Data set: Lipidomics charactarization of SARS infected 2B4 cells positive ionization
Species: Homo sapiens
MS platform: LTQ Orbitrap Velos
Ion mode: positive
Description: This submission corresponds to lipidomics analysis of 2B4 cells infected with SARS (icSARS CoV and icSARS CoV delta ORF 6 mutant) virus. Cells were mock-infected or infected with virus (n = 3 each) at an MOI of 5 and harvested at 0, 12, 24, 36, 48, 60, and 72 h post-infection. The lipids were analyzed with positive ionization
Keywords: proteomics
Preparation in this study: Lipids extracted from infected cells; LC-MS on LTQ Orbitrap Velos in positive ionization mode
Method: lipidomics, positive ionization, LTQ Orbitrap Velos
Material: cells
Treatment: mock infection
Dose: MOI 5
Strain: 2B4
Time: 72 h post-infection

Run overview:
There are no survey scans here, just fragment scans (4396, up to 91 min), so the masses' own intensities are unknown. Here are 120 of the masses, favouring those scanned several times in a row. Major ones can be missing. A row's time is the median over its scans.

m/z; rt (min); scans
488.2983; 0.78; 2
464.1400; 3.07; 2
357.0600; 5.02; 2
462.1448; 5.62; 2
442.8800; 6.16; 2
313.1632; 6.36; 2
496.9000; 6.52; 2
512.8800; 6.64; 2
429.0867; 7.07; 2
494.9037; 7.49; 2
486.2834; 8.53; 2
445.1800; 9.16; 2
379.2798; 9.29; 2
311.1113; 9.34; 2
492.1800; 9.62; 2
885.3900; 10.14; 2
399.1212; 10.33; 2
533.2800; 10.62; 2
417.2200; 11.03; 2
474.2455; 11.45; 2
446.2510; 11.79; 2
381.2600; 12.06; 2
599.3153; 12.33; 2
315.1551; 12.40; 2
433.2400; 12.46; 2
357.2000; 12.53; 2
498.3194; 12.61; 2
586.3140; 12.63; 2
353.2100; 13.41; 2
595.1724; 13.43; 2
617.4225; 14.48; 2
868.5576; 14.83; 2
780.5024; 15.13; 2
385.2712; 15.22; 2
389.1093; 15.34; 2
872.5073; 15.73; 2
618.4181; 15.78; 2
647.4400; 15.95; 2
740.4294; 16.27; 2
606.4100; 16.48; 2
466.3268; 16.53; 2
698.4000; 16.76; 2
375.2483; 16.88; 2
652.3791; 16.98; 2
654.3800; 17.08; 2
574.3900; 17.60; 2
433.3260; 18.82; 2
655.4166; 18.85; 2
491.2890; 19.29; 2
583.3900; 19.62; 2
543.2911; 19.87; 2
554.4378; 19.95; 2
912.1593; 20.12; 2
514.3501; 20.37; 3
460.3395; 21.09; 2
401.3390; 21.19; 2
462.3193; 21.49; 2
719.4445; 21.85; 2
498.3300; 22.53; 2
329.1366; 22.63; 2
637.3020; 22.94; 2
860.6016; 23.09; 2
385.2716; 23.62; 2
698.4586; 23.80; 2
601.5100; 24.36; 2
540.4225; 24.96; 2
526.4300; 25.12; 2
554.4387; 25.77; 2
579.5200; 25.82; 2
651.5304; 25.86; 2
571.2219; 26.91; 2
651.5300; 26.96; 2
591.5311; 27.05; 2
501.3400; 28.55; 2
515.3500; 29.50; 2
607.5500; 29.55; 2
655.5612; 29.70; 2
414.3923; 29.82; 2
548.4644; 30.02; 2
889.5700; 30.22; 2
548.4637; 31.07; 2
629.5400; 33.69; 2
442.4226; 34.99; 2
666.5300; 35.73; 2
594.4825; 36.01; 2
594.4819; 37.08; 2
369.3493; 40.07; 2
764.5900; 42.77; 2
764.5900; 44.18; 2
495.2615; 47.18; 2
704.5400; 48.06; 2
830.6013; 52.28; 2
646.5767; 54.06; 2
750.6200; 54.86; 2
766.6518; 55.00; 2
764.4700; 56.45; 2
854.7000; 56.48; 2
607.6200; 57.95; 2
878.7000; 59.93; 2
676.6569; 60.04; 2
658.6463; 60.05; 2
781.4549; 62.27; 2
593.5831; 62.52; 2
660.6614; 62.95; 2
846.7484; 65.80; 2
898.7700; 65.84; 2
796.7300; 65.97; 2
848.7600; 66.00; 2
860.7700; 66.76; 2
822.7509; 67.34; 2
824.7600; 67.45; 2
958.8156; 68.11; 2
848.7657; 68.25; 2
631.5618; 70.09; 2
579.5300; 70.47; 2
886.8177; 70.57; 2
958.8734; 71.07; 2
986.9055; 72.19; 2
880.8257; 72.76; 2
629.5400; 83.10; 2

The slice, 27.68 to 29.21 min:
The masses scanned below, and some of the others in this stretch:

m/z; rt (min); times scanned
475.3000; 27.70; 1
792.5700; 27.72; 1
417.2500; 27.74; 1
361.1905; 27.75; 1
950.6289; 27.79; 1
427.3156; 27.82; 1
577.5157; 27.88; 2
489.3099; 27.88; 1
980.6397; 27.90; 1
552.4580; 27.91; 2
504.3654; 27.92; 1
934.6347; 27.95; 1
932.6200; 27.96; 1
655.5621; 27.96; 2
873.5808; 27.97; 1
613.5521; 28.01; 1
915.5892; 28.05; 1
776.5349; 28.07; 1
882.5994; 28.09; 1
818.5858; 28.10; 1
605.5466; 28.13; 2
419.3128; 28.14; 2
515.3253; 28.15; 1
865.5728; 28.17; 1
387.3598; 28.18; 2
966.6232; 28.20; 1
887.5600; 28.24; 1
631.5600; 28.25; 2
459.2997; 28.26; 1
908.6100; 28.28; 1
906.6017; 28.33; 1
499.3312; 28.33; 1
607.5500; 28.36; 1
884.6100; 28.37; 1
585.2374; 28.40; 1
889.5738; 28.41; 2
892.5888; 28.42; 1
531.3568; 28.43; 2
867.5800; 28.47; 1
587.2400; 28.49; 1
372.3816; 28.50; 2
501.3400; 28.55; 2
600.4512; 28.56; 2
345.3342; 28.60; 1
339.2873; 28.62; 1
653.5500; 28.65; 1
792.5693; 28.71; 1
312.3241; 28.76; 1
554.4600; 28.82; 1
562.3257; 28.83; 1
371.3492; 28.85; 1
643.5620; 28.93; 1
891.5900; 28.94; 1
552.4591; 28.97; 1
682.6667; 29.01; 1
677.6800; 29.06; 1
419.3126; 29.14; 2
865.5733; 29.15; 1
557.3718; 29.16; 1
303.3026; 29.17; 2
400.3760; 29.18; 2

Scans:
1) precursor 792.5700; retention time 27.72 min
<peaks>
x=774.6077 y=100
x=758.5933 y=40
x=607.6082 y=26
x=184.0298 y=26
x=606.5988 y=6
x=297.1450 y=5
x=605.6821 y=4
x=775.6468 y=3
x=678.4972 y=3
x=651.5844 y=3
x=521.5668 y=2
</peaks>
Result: Tentative composition C42H83NO10P+. Much of the strong signal is not assigned to this ion.

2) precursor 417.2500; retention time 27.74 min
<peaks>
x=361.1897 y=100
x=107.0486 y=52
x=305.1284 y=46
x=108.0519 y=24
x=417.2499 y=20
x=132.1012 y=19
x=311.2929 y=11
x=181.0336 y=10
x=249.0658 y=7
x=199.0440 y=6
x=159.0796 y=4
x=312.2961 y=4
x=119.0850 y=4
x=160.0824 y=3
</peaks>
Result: Small ions: 132.1012 C6H14NO2+, 107.0486 C7H7O+.

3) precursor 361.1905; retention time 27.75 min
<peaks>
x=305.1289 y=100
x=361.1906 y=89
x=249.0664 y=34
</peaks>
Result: Mass differences fit C4H8 to 305.1289. Tentative composition C21H30O3P+. Estimated probability 0.63. Likely class: Benzene and substituted derivatives.
Ranked candidates for C21H29O3P [M+H]+:
  CC(C)(C)c1ccc(OP(C)(=O)Oc2ccc(C(C)(C)C)cc2)cc1 0.19
  CC(C)(C)c1ccccc1OP(C)(=O)Oc1ccccc1C(C)(C)C (in silico) 0.03
  something else 0.78

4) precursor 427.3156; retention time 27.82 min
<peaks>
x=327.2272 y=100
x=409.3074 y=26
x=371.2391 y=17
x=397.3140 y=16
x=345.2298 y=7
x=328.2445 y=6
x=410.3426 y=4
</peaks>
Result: Ranked ion formulas (unconfirmed): C23H43N2O5+ 0.19; C26H44NaO3+ 0.14.

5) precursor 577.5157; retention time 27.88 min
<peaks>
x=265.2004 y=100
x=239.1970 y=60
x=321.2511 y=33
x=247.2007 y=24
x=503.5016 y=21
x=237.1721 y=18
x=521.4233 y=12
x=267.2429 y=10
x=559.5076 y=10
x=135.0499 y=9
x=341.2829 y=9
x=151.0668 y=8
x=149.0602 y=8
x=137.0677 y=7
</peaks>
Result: The ion is C37H69O4+. This scan alone may not settle the call.

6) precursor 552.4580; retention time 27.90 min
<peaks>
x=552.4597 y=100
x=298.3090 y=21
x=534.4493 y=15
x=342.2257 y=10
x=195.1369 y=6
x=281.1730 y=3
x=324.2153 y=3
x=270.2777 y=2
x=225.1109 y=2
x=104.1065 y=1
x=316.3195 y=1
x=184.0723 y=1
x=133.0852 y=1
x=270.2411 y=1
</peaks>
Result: Assigned product ions: 534.4493 C33H60NO4+, 342.2257 C18H32NO5+, 298.3090 C19H40NO+, 195.1369 C12H19O2+. Best formula C33H61NO5 as [M+H]+; not identified further.

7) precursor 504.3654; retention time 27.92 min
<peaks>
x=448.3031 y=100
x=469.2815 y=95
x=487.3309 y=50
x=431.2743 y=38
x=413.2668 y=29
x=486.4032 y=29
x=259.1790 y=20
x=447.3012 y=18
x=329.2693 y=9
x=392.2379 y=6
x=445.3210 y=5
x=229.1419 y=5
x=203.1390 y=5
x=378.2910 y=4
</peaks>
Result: Mass differences fit C4H8 to 448.3031. Tentative composition C30H50NO5+. This scan alone may not settle the call.

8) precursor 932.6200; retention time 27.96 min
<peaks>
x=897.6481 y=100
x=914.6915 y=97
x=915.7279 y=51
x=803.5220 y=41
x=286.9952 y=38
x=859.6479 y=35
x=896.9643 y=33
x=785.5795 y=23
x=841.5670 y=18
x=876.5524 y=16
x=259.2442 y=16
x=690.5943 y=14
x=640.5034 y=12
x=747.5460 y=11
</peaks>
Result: Tentative composition C49H91NO13P+. This scan alone may not settle the call.

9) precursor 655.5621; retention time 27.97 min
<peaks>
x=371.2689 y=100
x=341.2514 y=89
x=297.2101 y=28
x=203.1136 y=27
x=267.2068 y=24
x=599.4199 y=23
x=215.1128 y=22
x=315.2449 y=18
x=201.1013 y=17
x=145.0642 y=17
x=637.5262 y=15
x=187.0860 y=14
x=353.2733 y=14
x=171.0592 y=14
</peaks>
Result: The ion is C43H75O4+. This scan alone may not settle the call. Much of the strong signal is not assigned to this ion.

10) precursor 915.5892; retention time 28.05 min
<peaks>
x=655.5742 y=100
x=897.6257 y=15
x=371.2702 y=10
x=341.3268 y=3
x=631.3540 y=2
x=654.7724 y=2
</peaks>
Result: Tentatively the lipid PI 40:4 (C49H87O13P, [M+H]+). This scan alone may not settle the call. Estimated probability 0.68.

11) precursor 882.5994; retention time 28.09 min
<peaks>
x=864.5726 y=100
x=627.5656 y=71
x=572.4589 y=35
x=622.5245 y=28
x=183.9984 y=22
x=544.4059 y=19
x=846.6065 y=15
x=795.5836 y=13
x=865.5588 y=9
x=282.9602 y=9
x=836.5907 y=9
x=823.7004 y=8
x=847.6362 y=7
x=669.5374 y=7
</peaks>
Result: Tentative composition C45H89NO13P+. Another ion of the same compound would help confirm this.

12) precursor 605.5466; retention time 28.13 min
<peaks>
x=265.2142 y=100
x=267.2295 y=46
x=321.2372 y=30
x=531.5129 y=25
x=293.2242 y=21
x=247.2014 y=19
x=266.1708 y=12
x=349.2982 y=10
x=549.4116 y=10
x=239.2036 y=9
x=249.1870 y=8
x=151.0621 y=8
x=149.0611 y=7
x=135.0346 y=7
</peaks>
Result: Tentative composition C39H73O4+. Estimated probability 0.75.

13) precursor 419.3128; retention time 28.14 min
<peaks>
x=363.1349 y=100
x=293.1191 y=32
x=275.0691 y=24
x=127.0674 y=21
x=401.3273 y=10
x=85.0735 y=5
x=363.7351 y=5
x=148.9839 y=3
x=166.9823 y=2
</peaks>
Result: The ion is C26H43O4+. This scan alone may not settle the call. Much of the strong signal is not assigned to this ion.

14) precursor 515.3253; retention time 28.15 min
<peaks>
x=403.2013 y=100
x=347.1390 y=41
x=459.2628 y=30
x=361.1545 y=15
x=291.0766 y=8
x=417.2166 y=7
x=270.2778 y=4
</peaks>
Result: Mass differences fit C4H8 to 459.2628. C31H48O4P+; most likely C31H47O4P as [M+H]+. No structure assigned. Estimated probability 0.84.

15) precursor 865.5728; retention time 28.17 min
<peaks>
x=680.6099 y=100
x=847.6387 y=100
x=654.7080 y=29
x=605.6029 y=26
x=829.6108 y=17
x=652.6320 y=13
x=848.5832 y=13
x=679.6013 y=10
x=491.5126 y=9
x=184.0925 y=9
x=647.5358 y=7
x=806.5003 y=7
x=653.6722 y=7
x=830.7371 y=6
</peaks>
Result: Tentative composition C45H86O13P+. Another ion of the same compound would help confirm this.

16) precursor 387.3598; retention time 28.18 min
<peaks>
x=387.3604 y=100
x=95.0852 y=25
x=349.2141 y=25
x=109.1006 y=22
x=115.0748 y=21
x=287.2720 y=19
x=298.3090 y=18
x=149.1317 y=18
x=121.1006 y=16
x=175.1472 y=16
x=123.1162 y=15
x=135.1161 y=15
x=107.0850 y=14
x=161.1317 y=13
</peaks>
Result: C27H47O+; most likely C27H46O as [M+H]+. No structure assigned. Estimated probability 0.83. Likely class: Steroids and steroid derivatives.
Ranked candidates for C27H46O [M+H]+:
  CC(C)CCCC(C)C1CCC2C3CCC4CC(O)CCC4(C)C3=CCC12C 0.11
  something else 0.89

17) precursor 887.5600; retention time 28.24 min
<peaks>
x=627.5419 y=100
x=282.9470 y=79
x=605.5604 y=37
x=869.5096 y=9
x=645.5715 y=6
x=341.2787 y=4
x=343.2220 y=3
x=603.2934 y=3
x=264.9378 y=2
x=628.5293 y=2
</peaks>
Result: Tentative composition C47H84O13P+. This scan alone may not settle the call. Estimated probability 0.75.

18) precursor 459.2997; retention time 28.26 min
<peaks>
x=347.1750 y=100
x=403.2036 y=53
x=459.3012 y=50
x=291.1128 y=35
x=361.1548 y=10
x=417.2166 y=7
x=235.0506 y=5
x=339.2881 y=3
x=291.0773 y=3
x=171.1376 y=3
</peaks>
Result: C28H44O3P+; most likely C28H43O3P as [M+H]+. No structure assigned. Estimated probability 0.80. Likely class: Benzene and substituted derivatives.
Ranked candidates for C28H43O3P [M+H]+:
  bis(2,4-ditert-butylphenyl) hydrogen phosphite, CC(C)(C)c1ccc(OP(O)Oc2ccc(C(C)(C)C)cc2C(C)(C)C)c(C(C)(C)C)c1 0.24
  CC(C)(C)CC(C)(C)c1ccc(OP(O)Oc2ccc(C(C)(C)CC(C)(C)C)cc2)cc1 0.05
  bis(3,4-ditert-butylphenyl) hydrogen phosphite, CC(C)(C)c1ccc(OP(O)Oc2ccc(C(C)(C)C)c(C(C)(C)C)c2)cc1C(C)(C)C 0.05
  bis(4-tert-butylphenyl) 2-ethylhexyl phosphite, CCCCC(CC)COP(Oc1ccc(C(C)(C)C)cc1)Oc1ccc(C(C)(C)C)cc1 0.04
  bis(2,6-ditert-butylphenyl) hydrogen phosphite, CC(C)(C)c1cccc(C(C)(C)C)c1OP(O)Oc1c(C(C)(C)C)cccc1C(C)(C)C 0.04
  something else 0.58

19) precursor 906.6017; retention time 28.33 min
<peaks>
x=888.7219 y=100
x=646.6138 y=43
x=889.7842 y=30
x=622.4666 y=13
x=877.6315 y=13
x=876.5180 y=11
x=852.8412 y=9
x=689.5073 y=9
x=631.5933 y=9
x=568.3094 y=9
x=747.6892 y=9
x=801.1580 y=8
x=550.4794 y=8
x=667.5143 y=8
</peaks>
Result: Tentative composition C47H89NO13P+. Much of the strong signal is not assigned to this ion.

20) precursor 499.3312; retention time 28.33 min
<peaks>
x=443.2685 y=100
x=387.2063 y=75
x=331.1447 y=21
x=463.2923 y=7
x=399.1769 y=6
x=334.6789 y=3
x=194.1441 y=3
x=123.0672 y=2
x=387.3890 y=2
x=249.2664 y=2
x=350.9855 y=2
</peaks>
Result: Mass differences fit C4H8 to 443.2685. Ranked ion formulas (unconfirmed): C31H48O3P+ 0.19.

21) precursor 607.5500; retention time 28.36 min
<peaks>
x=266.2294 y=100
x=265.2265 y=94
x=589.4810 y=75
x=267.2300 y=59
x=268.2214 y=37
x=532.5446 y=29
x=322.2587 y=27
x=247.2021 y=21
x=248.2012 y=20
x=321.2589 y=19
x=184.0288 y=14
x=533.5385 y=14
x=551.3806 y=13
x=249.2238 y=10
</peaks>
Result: Not annotated.

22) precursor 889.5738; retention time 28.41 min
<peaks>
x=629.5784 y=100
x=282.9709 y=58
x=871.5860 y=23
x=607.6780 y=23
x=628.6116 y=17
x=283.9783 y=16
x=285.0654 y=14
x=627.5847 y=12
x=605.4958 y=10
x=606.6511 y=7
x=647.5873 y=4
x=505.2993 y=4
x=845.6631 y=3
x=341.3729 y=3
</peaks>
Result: Tentative composition C47H86O13P+. This scan alone may not settle the call.

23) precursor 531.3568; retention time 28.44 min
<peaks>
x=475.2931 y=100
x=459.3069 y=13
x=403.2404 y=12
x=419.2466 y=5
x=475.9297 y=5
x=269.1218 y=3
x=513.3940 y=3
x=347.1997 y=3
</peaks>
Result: Tentative composition C32H52O4P+. Estimated probability 0.73. Likely class: Benzene and substituted derivatives. This scan alone may not settle the call.
Ranked candidates for C32H51O4P [M+H]+:
  CC(C)(C)c1ccc(OP(OCCCCO)Oc2ccc(C(C)(C)C)cc2C(C)(C)C)c(C(C)(C)C)c1 (in silico) 0.10
  something else 0.90

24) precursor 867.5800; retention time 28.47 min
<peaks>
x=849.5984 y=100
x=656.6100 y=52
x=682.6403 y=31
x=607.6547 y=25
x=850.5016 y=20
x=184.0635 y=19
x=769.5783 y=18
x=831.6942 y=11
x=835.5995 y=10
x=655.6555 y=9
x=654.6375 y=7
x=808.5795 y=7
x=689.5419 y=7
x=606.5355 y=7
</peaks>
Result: Tentative composition C47H84N2O10P+. Another ion of the same compound would help confirm this.

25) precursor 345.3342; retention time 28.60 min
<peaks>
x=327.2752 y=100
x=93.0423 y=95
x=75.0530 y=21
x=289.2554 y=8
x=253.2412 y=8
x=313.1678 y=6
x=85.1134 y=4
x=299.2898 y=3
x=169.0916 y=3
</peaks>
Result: Tentative composition C21H45O3+. This scan alone may not settle the call. Much of the strong signal is not assigned to this ion.

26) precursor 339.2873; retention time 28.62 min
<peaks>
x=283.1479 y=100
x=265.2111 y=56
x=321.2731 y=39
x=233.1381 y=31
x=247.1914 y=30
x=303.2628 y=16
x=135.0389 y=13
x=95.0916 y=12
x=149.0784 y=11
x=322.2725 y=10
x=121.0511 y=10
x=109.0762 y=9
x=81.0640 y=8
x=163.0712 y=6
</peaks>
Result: The ion is C21H39O3+. This scan alone may not settle the call. Much of the strong signal is not assigned to this ion.

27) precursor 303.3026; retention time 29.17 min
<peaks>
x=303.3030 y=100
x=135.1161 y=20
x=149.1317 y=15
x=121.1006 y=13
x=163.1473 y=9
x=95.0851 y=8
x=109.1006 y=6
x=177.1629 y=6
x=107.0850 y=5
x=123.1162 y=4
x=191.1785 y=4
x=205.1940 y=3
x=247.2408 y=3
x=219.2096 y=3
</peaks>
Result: Fragment formulas: 163.1473 C12H19+, 149.1317 C11H17+, 135.1161 C10H15+, 121.1006 C9H13+. The ion is C22H39+. Estimated probability 1.00.
Ranked candidates for C22H38 [M+H]+:
  CCC=CCC=CCC=CCC=CCCCCCCCCC (in silico) 0.11
  something else 0.89

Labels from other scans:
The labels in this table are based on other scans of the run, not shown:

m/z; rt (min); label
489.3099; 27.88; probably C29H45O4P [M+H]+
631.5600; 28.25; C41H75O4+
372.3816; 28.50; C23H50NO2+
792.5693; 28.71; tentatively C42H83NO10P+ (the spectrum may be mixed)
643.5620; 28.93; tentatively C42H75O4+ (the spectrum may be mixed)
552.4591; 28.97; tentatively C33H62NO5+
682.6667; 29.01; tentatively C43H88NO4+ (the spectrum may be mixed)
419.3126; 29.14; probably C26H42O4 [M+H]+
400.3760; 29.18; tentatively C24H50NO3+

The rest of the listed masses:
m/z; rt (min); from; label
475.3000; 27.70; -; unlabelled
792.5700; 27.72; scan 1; tentatively C42H83NO10P+ (the spectrum may be mixed)
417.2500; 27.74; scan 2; unlabelled
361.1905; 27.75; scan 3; tentatively C21H30O3P+
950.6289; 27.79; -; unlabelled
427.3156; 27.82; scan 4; unlabelled
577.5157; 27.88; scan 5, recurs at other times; probably C37H69O4+ (perhaps background, or a peak's tail)
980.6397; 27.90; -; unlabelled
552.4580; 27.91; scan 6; probably C33H61NO5 [M+H]+
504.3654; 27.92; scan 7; tentatively C30H50NO5+
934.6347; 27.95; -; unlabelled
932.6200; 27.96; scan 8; tentatively C49H91NO13P+
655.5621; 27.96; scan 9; probably C43H75O4+ (the spectrum may be mixed)
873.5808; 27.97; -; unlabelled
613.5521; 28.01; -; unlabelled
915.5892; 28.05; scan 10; tentatively PI 40:4, C49H87O13P [M+H]+
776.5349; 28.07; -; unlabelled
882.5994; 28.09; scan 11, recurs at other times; tentatively C45H89NO13P+ (perhaps background, or a peak's tail)
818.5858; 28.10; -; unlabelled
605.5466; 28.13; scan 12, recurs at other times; tentatively C39H73O4+ (perhaps background, or a peak's tail)
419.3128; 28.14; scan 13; probably C26H43O4+ (the spectrum may be mixed)
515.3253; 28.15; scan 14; probably C31H47O4P [M+H]+
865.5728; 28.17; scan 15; tentatively C45H86O13P+
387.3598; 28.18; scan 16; probably C27H46O [M+H]+
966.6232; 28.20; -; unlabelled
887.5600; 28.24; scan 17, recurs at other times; tentatively C47H84O13P+ (perhaps background, or a peak's tail)
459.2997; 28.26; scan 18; probably C28H43O3P [M+H]+
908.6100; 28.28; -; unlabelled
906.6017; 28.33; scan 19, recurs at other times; tentatively C47H89NO13P+ (the spectrum may be mixed) (perhaps background, or a peak's tail)
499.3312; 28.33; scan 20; unlabelled
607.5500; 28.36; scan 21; unlabelled
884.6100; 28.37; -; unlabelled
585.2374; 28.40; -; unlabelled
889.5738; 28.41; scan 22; tentatively C47H86O13P+
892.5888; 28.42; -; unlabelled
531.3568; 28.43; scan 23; tentatively C32H52O4P+
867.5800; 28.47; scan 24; tentatively C47H84N2O10P+
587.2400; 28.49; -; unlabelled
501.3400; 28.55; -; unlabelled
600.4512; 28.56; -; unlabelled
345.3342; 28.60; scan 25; tentatively C21H45O3+ (the spectrum may be mixed)
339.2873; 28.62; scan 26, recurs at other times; probably C21H39O3+ (the spectrum may be mixed) (perhaps background, or a peak's tail)
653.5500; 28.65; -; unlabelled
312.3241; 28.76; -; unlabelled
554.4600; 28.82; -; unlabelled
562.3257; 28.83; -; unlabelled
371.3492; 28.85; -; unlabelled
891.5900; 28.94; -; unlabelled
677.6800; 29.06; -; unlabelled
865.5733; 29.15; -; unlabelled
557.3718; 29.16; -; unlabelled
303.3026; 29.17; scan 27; C22H39+